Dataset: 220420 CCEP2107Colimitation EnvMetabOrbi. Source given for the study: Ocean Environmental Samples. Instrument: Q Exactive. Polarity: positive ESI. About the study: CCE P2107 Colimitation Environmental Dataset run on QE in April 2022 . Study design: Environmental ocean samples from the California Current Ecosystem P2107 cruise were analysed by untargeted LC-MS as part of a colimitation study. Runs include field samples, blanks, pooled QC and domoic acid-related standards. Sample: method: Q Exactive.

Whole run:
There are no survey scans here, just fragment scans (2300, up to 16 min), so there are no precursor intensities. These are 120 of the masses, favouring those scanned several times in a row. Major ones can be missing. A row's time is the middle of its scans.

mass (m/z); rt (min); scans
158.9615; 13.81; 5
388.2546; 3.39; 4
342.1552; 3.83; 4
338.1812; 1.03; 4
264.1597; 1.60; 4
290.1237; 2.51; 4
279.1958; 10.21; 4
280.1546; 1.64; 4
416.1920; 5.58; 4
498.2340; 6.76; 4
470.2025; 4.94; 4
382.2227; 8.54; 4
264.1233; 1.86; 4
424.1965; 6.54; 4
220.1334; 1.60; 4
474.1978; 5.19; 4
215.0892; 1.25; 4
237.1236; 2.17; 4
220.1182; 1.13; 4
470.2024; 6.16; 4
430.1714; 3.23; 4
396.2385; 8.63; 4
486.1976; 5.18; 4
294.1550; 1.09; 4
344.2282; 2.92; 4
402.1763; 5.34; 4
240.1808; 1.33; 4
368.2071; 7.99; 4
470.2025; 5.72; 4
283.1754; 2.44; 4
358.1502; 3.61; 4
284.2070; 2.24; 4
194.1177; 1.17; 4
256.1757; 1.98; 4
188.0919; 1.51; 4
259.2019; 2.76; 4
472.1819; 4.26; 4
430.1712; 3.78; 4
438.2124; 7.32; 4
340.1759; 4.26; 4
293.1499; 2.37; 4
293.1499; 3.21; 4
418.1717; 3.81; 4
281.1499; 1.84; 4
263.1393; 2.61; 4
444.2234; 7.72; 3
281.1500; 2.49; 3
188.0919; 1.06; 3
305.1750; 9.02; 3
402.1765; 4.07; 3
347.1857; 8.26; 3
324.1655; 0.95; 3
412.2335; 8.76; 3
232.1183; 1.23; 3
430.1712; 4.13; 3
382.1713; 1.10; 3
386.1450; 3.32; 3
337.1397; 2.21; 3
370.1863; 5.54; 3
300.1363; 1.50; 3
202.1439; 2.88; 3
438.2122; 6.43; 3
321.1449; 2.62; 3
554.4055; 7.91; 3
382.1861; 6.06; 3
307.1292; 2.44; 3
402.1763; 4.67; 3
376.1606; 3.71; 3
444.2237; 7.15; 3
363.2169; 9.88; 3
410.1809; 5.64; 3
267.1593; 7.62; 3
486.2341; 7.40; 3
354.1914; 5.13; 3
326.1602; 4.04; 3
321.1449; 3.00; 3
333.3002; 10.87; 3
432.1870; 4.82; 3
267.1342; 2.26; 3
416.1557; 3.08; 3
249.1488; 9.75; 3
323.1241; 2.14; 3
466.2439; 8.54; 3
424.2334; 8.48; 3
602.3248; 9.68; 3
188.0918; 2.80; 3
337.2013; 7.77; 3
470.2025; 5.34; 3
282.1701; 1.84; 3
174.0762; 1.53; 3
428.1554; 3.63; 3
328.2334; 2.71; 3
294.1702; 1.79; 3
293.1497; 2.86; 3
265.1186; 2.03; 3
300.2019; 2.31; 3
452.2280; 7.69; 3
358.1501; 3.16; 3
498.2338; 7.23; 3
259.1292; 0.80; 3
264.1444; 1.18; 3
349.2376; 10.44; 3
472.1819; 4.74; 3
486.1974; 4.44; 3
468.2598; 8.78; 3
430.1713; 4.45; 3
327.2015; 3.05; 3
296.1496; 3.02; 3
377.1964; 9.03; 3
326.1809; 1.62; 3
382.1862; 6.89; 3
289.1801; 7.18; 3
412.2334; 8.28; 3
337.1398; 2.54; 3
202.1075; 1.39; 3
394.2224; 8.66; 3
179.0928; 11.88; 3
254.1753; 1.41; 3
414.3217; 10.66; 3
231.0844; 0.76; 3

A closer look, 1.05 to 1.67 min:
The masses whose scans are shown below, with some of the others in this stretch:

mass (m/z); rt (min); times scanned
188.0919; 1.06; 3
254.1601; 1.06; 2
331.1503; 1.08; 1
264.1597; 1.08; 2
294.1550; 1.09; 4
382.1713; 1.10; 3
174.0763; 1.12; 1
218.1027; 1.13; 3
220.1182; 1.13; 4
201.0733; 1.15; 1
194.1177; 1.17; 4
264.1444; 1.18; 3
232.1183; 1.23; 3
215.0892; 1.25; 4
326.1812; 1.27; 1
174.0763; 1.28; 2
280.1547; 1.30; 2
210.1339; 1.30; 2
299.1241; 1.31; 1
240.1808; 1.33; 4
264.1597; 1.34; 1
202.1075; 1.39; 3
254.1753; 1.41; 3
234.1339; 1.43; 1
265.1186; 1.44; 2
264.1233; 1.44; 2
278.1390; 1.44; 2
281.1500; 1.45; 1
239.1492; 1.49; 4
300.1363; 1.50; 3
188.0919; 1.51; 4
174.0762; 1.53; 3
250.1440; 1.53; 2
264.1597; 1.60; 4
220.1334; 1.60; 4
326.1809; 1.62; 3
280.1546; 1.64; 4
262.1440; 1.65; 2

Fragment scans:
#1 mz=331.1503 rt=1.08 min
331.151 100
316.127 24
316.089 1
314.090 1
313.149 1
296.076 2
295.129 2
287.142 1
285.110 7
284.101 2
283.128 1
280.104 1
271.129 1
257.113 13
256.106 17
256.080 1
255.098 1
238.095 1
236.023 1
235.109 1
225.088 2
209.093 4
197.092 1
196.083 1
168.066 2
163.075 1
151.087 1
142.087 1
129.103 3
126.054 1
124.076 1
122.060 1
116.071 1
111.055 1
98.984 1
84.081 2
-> C14H23N2O7+; most likely C14H22N2O7 as [M+H]+. No structure assigned. Confidence 0.96. Class: Carboxylic acids and derivatives.
Assigned peaks:
m/z 331.151 precursor
m/z 316.127 C13H20N2O7+•
m/z 295.129 C14H19N2O5+ (loss of 2 H2O)
m/z 283.128 C13H19N2O5+ (loss of CH4O2)
m/z 271.129 C12H19N2O5+ (loss of C2H4O2)
m/z 257.113 C11H17N2O5+ (loss of C3H6O2)
m/z 256.106 C11H16N2O5+•
m/z 255.098 C11H15N2O5+ (loss of C3H8O2)
m/z 235.109 C12H15N2O3+
m/z 225.088 C10H13N2O4+ (loss of C4H10O3)
m/z 209.093 C10H13N2O3+ (loss of C4H10O4)
m/z 197.092 C9H13N2O3+ (loss of C5H10O4)
m/z 168.066 C8H10NO3+ (loss of C6H13NO4)
m/z 163.075 C10H11O2+ (loss of C4H12N2O5)
m/z 151.087 C8H11N2O+ (loss of C6H12O6)
m/z 142.087 C7H12NO2+ (loss of C7H11NO5)
m/z 129.103 C6H13N2O+
m/z 126.054 C6H8NO2+
m/z 124.076 C7H10NO+
m/z 122.060 C7H8NO+
m/z 116.071 C5H10NO2+
m/z 111.055 C5H7N2O+
m/z 84.081 C5H10N+

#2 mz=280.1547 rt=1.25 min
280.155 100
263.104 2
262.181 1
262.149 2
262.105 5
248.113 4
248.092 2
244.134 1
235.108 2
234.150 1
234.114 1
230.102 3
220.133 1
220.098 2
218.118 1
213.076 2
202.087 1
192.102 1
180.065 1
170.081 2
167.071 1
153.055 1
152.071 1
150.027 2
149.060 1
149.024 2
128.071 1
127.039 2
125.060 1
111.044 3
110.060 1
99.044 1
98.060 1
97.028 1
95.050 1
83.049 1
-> Ion formula probably C15H22NO4+. Confidence 0.77.
Assigned peaks:
m/z 280.155 precursor
m/z 244.134 C15H18NO2+ (loss of 2 H2O)
m/z 234.150 C14H20NO2+ (loss of CH2O2)
m/z 220.133 C13H18NO2+ (loss of C2H4O2)
m/z 220.098 C12H14NO3+ (loss of C3H8O)
m/z 218.118 C13H16NO2+ (loss of C2H6O2)
m/z 202.087 C12H12NO2+
m/z 192.102 C11H14NO2+ (loss of C4H8O2)
m/z 180.065 C9H10NO3+ (loss of C6H12O)
m/z 170.081 C8H12NO3+ (loss of C7H10O)
m/z 167.071 C9H11O3+ (loss of C6H11NO)
m/z 153.055 C8H9O3+ (loss of C7H13NO)
m/z 152.071 C8H10NO2+ (loss of C7H12O2)
m/z 149.060 C9H9O2+ (loss of C6H13NO2)
m/z 149.024 C8H5O3+ (loss of C7H17NO)
m/z 128.071 C6H10NO2+ (loss of C9H12O2)
m/z 127.039 C6H7O3+ (loss of C9H15NO)
m/z 125.060 C7H9O2+ (loss of C8H13NO2)
m/z 111.044 C6H7O2+ (loss of C9H15NO2)
m/z 110.060 C6H8NO+ (loss of C9H14O3)
m/z 99.044 C5H7O2+ (loss of C10H15NO2)
m/z 98.060 C5H8NO+ (loss of C10H14O3)
m/z 97.028 C5H5O2+ (loss of C10H17NO2)
m/z 95.050 C6H7O+ (loss of C9H15NO3)
m/z 83.049 C5H7O+ (loss of C10H15NO3)

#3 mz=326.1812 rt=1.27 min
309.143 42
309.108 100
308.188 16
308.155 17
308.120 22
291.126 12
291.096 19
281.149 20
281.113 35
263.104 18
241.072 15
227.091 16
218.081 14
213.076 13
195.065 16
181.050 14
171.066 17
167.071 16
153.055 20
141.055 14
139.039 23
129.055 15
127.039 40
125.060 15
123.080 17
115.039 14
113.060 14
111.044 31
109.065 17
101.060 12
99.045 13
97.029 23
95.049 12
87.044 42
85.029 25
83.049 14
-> Ion formula probably C13H28NO8+. The call may need more than this one scan. Confidence 0.64.
Assigned peaks:
m/z 213.076 C10H13O5+
m/z 195.065 C10H11O4+
m/z 171.066 C8H11O4+
m/z 167.071 C9H11O3+
m/z 153.055 C8H9O3+
m/z 141.055 C7H9O3+
m/z 139.039 C7H7O3+
m/z 129.055 C6H9O3+
m/z 127.039 C6H7O3+
m/z 125.060 C7H9O2+
m/z 123.080 C8H11O+
m/z 115.039 C5H7O3+
m/z 113.060 C6H9O2+
m/z 111.044 C6H7O2+
m/z 109.065 C7H9O+
m/z 101.060 C5H9O2+
m/z 99.045 C5H7O2+
m/z 97.029 C5H5O2+
m/z 95.049 C6H7O+
m/z 87.044 C4H7O2+
m/z 85.029 C4H5O2+
m/z 83.049 C5H7O+

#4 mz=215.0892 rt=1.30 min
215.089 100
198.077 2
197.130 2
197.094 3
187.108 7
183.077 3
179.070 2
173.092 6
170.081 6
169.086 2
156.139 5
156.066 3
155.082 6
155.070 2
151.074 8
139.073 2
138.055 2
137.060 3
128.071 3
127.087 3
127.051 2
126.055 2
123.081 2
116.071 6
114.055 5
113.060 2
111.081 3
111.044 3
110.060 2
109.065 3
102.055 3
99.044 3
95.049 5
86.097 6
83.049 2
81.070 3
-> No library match. No confident formula. Mass differences fit CH2O2 + H2O to 151.074. By mass alone: 173.092 C7H13N2O3+, 170.081 C8H12NO3+, 156.066 C7H10NO3+, 155.082 C7H11N2O2+, 138.055 C7H8NO2+, 110.060 C6H8NO+.

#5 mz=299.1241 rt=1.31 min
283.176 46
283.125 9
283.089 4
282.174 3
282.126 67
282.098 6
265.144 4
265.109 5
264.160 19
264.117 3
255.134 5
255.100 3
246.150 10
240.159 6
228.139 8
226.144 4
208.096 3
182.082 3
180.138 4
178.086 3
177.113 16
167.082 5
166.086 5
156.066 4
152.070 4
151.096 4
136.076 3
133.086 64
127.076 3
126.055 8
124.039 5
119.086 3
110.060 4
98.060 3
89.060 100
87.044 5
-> C13H19N2O6+; most likely C13H18N2O6 as [M+H]+. No structure assigned. Confidence 0.70.
Assigned peaks:
m/z 282.098 C13H16NO6+ (loss of NH3)
m/z 255.134 C12H19N2O4+ (loss of CO2)
m/z 167.082 C8H11N2O2+ (loss of C5H8O4)
m/z 166.086 C9H12NO2+ (loss of C4H7NO4)
m/z 151.096 C6H15O4+ (loss of C7H4N2O2)
m/z 133.086 C6H13O3+ (loss of C7H6N2O3)
m/z 126.055 C6H8NO2+ (loss of C7H11NO4)
m/z 124.039 C6H6NO2+ (loss of C7H13NO4)
m/z 89.060 C4H9O2+
m/z 87.044 C4H7O2+

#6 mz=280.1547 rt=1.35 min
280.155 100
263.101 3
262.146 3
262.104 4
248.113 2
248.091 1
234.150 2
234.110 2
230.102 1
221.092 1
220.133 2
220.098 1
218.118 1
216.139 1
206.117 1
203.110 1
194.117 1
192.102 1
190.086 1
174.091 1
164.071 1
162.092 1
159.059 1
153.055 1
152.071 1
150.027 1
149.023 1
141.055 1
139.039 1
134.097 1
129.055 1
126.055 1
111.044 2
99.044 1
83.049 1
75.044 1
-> Ion formula probably C15H22NO4+. Confidence 0.89.
Assigned peaks:
m/z 280.155 precursor
m/z 234.150 C14H20NO2+ (loss of CH2O2)
m/z 220.133 C13H18NO2+ (loss of C2H4O2)
m/z 220.098 C12H14NO3+ (loss of C3H8O)
m/z 218.118 C13H16NO2+ (loss of C2H6O2)
m/z 216.139 C14H18NO+ (loss of CH2O2 + H2O)
m/z 206.117 C12H16NO2+ (loss of C3H6O2)
m/z 194.117 C11H16NO2+ (loss of C4H6O2)
m/z 192.102 C11H14NO2+ (loss of C4H8O2)
m/z 190.086 C11H12NO2+ (loss of C4H10O2)
m/z 174.091 C11H12NO+ (loss of C4H10O3)
m/z 164.071 C9H10NO2+ (loss of C6H12O2)
m/z 162.092 C10H12NO+ (loss of C5H10O3)
m/z 153.055 C8H9O3+ (loss of C7H13NO)
m/z 152.071 C8H10NO2+ (loss of C7H12O2)
m/z 149.023 C8H5O3+ (loss of C7H17NO)
m/z 141.055 C7H9O3+ (loss of C8H13NO)
m/z 139.039 C7H7O3+ (loss of C8H15NO)
m/z 134.097 C9H12N+ (loss of C6H10O4)
m/z 129.055 C6H9O3+ (loss of C9H13NO)
m/z 126.055 C6H8NO2+ (loss of C9H14O2)
m/z 111.044 C6H7O2+ (loss of C9H15NO2)
m/z 99.044 C5H7O2+ (loss of C10H15NO2)
m/z 83.049 C5H7O+ (loss of C10H15NO3)
m/z 75.044 C3H7O2+

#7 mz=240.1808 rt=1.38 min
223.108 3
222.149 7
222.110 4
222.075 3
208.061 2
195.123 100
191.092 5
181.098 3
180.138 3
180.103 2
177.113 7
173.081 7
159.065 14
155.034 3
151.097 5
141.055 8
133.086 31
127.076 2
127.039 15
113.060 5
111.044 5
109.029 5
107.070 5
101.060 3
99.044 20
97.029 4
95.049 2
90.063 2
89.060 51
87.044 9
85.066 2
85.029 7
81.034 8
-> C10H26NO5+; most likely C10H22O5 as [M+NH4]+. No structure assigned. Confidence 0.89.
Structure candidates for C10H22O5 [M+NH4]+, most likely first:
43% 3,6,9,12-Tetraoxatetradecan-1-ol, CCOCCOCCOCCOCCO
57% something else
Assigned peaks:
m/z 195.123 C8H19O5+ (loss of C2H7N)
m/z 177.113 C8H17O4+
m/z 151.097 C6H15O4+ (loss of C4H11NO)
m/z 113.060 C6H9O2+
m/z 111.044 C6H7O2+
m/z 107.070 C4H11O3+ (loss of C6H15NO2)
m/z 99.044 C5H7O2+
m/z 97.029 C5H5O2+
m/z 89.060 C4H9O2+
m/z 87.044 C4H7O2+
m/z 85.029 C4H5O2+
m/z 81.034 C5H5O+

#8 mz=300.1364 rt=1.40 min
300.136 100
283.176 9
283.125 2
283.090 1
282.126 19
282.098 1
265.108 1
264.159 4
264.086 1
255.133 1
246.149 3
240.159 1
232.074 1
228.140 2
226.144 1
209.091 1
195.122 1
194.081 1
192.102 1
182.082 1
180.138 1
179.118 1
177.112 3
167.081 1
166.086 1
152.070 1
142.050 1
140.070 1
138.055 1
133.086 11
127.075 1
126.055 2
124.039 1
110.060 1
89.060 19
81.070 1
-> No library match. Ranked ion formulas (unconfirmed): C14H23NO4P+ 0.77; C15H23ClNO3+ 0.22. If C14H23NO4P+: assigned ions: 282.126 C14H21NO3P+, 110.060 C6H8NO+. Mass differences fit H2O to 282.126.

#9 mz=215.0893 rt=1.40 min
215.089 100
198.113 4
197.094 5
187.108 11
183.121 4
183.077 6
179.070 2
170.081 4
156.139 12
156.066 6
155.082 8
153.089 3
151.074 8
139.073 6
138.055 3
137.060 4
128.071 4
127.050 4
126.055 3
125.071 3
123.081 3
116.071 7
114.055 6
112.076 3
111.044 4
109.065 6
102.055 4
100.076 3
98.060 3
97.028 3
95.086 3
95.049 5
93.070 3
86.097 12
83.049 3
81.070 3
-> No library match. No confident formula. Mass differences fit CH2O2 + H2O to 151.074. By mass alone: 156.066 C7H10NO3+, 155.082 C7H11N2O2+, 138.055 C7H8NO2+, 125.071 C6H9N2O+, 112.076 C6H10NO+, 98.060 C5H8NO+, 97.028 C5H5O2+.

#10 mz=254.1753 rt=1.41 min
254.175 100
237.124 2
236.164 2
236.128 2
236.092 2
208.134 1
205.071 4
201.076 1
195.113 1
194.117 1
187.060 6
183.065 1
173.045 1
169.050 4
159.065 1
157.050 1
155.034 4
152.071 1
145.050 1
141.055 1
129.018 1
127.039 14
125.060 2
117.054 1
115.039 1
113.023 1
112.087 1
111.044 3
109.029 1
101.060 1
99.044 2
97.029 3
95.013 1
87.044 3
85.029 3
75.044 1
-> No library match. No confident formula. Mass differences fit H2O to 236.164. By mass alone: 152.071 C8H10NO2+, 141.055 C7H9O3+, 127.039 C6H7O3+, 125.060 C7H9O2+, 117.054 C5H9O3+, 115.039 C5H7O3+, 113.023 C5H5O3+, 111.044 C6H7O2+, 109.029 C6H5O2+, 101.060 C5H9O2+, 99.044 C5H7O2+, 97.029 C5H5O2+, 95.013 C5H3O2+, 87.044 C4H7O2+, 85.029 C4H5O2+, 75.044 C3H7O2+.

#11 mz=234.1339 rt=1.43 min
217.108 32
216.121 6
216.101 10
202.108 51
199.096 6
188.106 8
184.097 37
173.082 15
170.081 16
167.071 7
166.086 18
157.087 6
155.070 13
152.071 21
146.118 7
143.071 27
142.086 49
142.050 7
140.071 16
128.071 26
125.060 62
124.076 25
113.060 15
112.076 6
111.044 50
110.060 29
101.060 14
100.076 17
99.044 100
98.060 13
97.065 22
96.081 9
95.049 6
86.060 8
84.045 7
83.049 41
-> [M+H]+ of C10H19NO5; a weak lead is N-(4-hydroxy-2,5-dimethoxy-6-methyloxan-3-yl)acetamide, COC1OC(C)C(OC)C(O)C1NC(C)=O or something close to it. Confidence 0.51. Class: Organooxygen compounds.
Assigned peaks:
m/z 217.108 C10H17O5+ (loss of NH3)
m/z 202.108 C9H16NO4+ (loss of CH4O)
m/z 199.096 C10H15O4+ (loss of H2O + NH3)
m/z 184.097 C9H14NO3+
m/z 173.082 C8H13O4+ (loss of C2H7NO)
m/z 170.081 C8H12NO3+
m/z 167.071 C9H11O3+
m/z 166.086 C9H12NO2+
m/z 157.087 C8H13O3+ (loss of C2H7NO2)
m/z 155.070 C8H11O3+
m/z 152.071 C8H10NO2+
m/z 146.118 C7H16NO2+ (loss of C3H4O3)
m/z 143.071 C7H11O3+ (loss of C3H9NO2)
m/z 142.086 C7H12NO2+ (loss of C3H8O3)
m/z 140.071 C7H10NO2+
m/z 128.071 C6H10NO2+ (loss of C4H10O3)
m/z 125.060 C7H9O2+
m/z 124.076 C7H10NO+
m/z 113.060 C6H9O2+ (loss of C4H11NO3)
m/z 112.076 C6H10NO+ (loss of C4H10O4)
m/z 111.044 C6H7O2+
m/z 110.060 C6H8NO+
m/z 101.060 C5H9O2+ (loss of C5H11NO3)
m/z 100.076 C5H10NO+ (loss of C5H10O4)
m/z 99.044 C5H7O2+ (loss of C5H13NO3)
m/z 98.060 C5H8NO+ (loss of C5H12O4)
m/z 97.065 C6H9O+ (loss of C4H11NO4)
m/z 96.081 C6H10N+ (loss of C4H10O5)
m/z 95.049 C6H7O+
m/z 86.060 C4H8NO+ (loss of C6H12O4)
m/z 84.045 C4H6NO+ (loss of C6H14O4)
m/z 83.049 C5H7O+ (loss of C5H13NO4)

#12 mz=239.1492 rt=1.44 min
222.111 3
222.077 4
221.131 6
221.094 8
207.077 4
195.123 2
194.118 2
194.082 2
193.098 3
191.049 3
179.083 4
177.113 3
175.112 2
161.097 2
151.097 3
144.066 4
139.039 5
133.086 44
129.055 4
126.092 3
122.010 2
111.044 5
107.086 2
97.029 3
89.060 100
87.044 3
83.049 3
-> Likely pentaethylene glycol, OCCOCCOCCOCCOCCO (C10H22O6, [M+H]+). Confidence 0.81.
Structure candidates for C10H22O6 [M+H]+, most likely first:
81% pentaethylene glycol, OCCOCCOCCOCCOCCO
19% something else
Assigned peaks:
m/z 133.086 C6H13O3+ (loss of C4H10O3)
m/z 129.055 C6H9O3+
m/z 111.044 C6H7O2+
m/z 89.060 C4H9O2+ (loss of C6H14O4)

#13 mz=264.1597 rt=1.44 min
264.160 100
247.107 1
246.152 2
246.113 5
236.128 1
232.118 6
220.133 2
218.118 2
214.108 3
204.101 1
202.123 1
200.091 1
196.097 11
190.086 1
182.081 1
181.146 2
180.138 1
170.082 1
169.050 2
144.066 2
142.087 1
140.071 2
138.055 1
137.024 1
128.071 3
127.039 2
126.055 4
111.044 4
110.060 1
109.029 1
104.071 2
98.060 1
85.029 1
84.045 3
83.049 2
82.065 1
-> Ion formula probably C15H22NO3+. Confidence 0.81.
Assigned peaks:
m/z 264.160 precursor
m/z 236.128 C13H18NO3+ (loss of C2H4)
m/z 220.133 C13H18NO2+ (loss of C2H4O)
m/z 218.118 C13H16NO2+ (loss of C2H6O)
m/z 204.101 C12H14NO2+ (loss of C3H8O)
m/z 202.123 C13H16NO+ (loss of C2H6O2)
m/z 196.097 C10H14NO3+ (loss of C5H8)
m/z 190.086 C11H12NO2+ (loss of C4H10O)
m/z 182.081 C9H12NO3+ (loss of C6H10)
m/z 180.138 C11H18NO+ (loss of C4H4O2)
m/z 170.082 C8H12NO3+ (loss of C7H10)
m/z 144.066 C6H10NO3+ (loss of C9H12)
m/z 142.087 C7H12NO2+ (loss of C8H10O)
m/z 140.071 C7H10NO2+ (loss of C8H12O)
m/z 138.055 C7H8NO2+ (loss of C8H14O)
m/z 137.024 C7H5O3+ (loss of C8H17N)
m/z 128.071 C6H10NO2+ (loss of C9H12O)
m/z 127.039 C6H7O3+ (loss of C9H15N)
m/z 126.055 C6H8NO2+ (loss of C9H14O)
m/z 111.044 C6H7O2+ (loss of C9H15NO)
m/z 110.060 C6H8NO+ (loss of C9H14O2)
m/z 109.029 C6H5O2+ (loss of C9H17NO)
m/z 104.071 C4H10NO2+ (loss of C11H12O)
m/z 98.060 C5H8NO+ (loss of C10H14O2)
m/z 85.029 C4H5O2+ (loss of C11H17NO)
m/z 84.045 C4H6NO+ (loss of C11H16O2)
m/z 83.049 C5H7O+ (loss of C10H15NO2)
m/z 82.065 C5H8N+ (loss of C10H14O3)

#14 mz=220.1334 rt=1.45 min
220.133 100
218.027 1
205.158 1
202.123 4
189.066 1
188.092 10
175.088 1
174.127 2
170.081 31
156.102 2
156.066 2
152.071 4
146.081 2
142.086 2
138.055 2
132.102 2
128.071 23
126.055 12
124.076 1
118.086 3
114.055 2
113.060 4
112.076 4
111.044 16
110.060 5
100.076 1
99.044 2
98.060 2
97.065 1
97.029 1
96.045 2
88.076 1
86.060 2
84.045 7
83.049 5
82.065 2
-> C13H18NO2+; most likely C13H17NO2 as [M+H]+. No structure assigned. Confidence 0.79.
Assigned peaks:
m/z 220.133 precursor
m/z 202.123 C13H16NO+ (loss of H2O)
m/z 174.127 C12H16N+ (loss of CH2O2)
m/z 156.102 C8H14NO2+ (loss of C5H4)
m/z 152.071 C8H10NO2+ (loss of C5H8)
m/z 142.086 C7H12NO2+ (loss of C6H6)
m/z 138.055 C7H8NO2+ (loss of C6H10)
m/z 132.102 C6H14NO2+ (loss of C7H4)
m/z 128.071 C6H10NO2+ (loss of C7H8)
m/z 126.055 C6H8NO2+ (loss of C7H10)
m/z 124.076 C7H10NO+ (loss of C6H8O)
m/z 118.086 C5H12NO2+ (loss of C8H6)
m/z 114.055 C5H8NO2+ (loss of C8H10)
m/z 113.060 C6H9O2+ (loss of C7H9N)
m/z 112.076 C6H10NO+ (loss of C7H8O)
m/z 111.044 C6H7O2+ (loss of C7H11N)
m/z 110.060 C6H8NO+ (loss of C7H10O)
m/z 100.076 C5H10NO+ (loss of C8H8O)
m/z 99.044 C5H7O2+ (loss of C8H11N)
m/z 98.060 C5H8NO+ (loss of C8H10O)
m/z 97.065 C6H9O+ (loss of C7H9NO)
m/z 97.029 C5H5O2+ (loss of C8H13N)
m/z 96.045 C5H6NO+ (loss of C8H12O)
m/z 86.060 C4H8NO+ (loss of C9H10O)
m/z 84.045 C4H6NO+ (loss of C9H12O)
m/z 83.049 C5H7O+ (loss of C8H11NO)
m/z 82.065 C5H8N+ (loss of C8H10O2)

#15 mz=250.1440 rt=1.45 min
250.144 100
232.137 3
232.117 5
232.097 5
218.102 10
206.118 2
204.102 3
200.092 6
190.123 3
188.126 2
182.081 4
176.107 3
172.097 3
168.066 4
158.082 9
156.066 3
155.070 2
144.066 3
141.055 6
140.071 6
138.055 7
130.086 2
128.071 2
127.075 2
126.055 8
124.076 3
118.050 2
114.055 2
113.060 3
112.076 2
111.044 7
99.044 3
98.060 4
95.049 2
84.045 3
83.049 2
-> The ion is C14H20NO3+. Confidence 1.00.
Assigned peaks:
m/z 250.144 precursor
m/z 206.118 C12H16NO2+ (loss of C2H4O)
m/z 204.102 C12H14NO2+ (loss of C2H6O)
m/z 190.123 C12H16NO+ (loss of C2H4O2)
m/z 182.081 C9H12NO3+ (loss of C5H8)
m/z 176.107 C11H14NO+ (loss of C3H6O2)
m/z 172.097 C8H14NO3+ (loss of C6H6)
m/z 168.066 C8H10NO3+ (loss of C6H10)
m/z 158.082 C7H12NO3+ (loss of C7H8)
m/z 156.066 C7H10NO3+ (loss of C7H10)
m/z 155.070 C8H11O3+ (loss of C6H9N)
m/z 144.066 C6H10NO3+ (loss of C8H10)
m/z 141.055 C7H9O3+ (loss of C7H11N)
m/z 140.071 C7H10NO2+ (loss of C7H10O)
m/z 138.055 C7H8NO2+ (loss of C7H12O)
m/z 130.086 C6H12NO2+ (loss of C8H8O)
m/z 128.071 C6H10NO2+ (loss of C8H10O)
m/z 127.075 C7H11O2+ (loss of C7H9NO)
m/z 126.055 C6H8NO2+ (loss of C8H12O)
m/z 124.076 C7H10NO+ (loss of C7H10O2)
m/z 118.050 C4H8NO3+ (loss of C10H12)
m/z 114.055 C5H8NO2+ (loss of C9H12O)
m/z 113.060 C6H9O2+ (loss of C8H11NO)
m/z 112.076 C6H10NO+ (loss of C8H10O2)
m/z 111.044 C6H7O2+ (loss of C8H13NO)
m/z 99.044 C5H7O2+ (loss of C9H13NO)
m/z 98.060 C5H8NO+ (loss of C9H12O2)
m/z 95.049 C6H7O+ (loss of C8H13NO2)
m/z 84.045 C4H6NO+ (loss of C10H14O2)
m/z 83.049 C5H7O+ (loss of C9H13NO2)

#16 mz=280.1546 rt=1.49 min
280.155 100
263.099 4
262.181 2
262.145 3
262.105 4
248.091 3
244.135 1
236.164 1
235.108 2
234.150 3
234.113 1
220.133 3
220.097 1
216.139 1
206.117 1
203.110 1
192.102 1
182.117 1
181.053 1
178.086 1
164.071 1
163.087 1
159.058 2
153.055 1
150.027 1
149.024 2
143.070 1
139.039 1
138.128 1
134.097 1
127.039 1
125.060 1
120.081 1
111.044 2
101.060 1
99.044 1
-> The ion is C15H22NO4+. Confidence 0.90.
Assigned peaks:
m/z 280.155 precursor
m/z 234.150 C14H20NO2+ (loss of CH2O2)
m/z 234.113 C13H16NO3+ (loss of C2H6O)
m/z 220.133 C13H18NO2+ (loss of C2H4O2)
m/z 220.097 C12H14NO3+ (loss of C3H8O)
m/z 216.139 C14H18NO+ (loss of CH2O2 + H2O)
m/z 206.117 C12H16NO2+ (loss of C3H6O2)
m/z 192.102 C11H14NO2+ (loss of C4H8O2)
m/z 182.117 C10H16NO2+ (loss of C5H6O2)
m/z 178.086 C10H12NO2+ (loss of C5H10O2)
m/z 164.071 C9H10NO2+ (loss of C6H12O2)
m/z 153.055 C8H9O3+ (loss of C7H13NO)
m/z 149.024 C8H5O3+ (loss of C7H17NO)
m/z 143.070 C7H11O3+ (loss of C8H11NO)
m/z 139.039 C7H7O3+ (loss of C8H15NO)
m/z 138.128 C9H16N+ (loss of C6H6O4)
m/z 134.097 C9H12N+ (loss of C6H10O4)
m/z 127.039 C6H7O3+ (loss of C9H15NO)
m/z 125.060 C7H9O2+ (loss of C8H13NO2)
m/z 120.081 C8H10N+ (loss of C7H12O4)
m/z 111.044 C6H7O2+ (loss of C9H15NO2)
m/z 101.060 C5H9O2+ (loss of C10H13NO2)
m/z 99.044 C5H7O2+ (loss of C10H15NO2)

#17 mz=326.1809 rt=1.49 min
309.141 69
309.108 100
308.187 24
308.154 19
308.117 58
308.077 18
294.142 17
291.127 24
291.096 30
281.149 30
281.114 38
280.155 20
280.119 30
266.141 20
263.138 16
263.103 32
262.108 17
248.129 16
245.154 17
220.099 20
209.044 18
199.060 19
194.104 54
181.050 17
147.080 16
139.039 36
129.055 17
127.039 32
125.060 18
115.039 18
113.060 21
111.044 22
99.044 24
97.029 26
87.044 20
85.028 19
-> Ion formula probably C13H28NO8+. The call may need more than this one scan.

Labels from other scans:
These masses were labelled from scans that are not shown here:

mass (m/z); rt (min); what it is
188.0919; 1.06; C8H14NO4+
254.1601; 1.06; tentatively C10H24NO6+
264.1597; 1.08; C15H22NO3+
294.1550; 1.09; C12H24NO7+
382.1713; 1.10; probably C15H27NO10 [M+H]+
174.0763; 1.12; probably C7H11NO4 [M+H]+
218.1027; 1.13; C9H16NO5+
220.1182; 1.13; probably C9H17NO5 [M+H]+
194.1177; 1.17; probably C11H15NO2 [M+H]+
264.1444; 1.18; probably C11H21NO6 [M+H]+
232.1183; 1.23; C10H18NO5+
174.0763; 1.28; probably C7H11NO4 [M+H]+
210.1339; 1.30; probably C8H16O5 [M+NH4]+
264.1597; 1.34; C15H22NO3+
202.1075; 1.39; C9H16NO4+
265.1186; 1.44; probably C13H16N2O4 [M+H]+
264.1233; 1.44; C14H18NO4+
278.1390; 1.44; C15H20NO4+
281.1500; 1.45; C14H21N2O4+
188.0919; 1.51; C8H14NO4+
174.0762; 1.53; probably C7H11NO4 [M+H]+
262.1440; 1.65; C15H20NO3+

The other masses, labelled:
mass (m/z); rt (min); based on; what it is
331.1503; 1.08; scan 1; probably C14H22N2O7 [M+H]+
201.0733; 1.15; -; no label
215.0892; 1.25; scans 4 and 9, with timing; probably [M+Na]+ of the molecule that gives 210.1339 (C8H16O5)
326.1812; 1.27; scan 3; tentatively C13H28NO8+
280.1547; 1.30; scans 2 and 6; tentatively C15H22NO4+
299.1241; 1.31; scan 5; probably C13H18N2O6 [M+H]+
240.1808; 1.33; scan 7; probably C10H22O5 [M+NH4]+
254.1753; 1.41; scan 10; no label
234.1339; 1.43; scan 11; tentatively N-(4-hydroxy-2,5-dimethoxy-6-methyloxan-3-yl)acetamide or an isomer, C10H19NO5 [M+H]+
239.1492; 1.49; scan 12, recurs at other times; likely pentaethylene glycol, C10H22O6 [M+H]+, usually a lab contaminant (perhaps background, or a peak's tail)
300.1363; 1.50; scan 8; no label
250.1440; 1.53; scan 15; C14H20NO3+
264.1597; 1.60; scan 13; tentatively C15H22NO3+
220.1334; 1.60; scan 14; probably C13H17NO2 [M+H]+
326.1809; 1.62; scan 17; tentatively C13H28NO8+
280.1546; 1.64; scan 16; C15H22NO4+

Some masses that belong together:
- At 1.30 min, 2 masses probably come from one molecule, C8H16O5: 210.1339 [M+NH4]+ and 215.0892 [M+Na]+.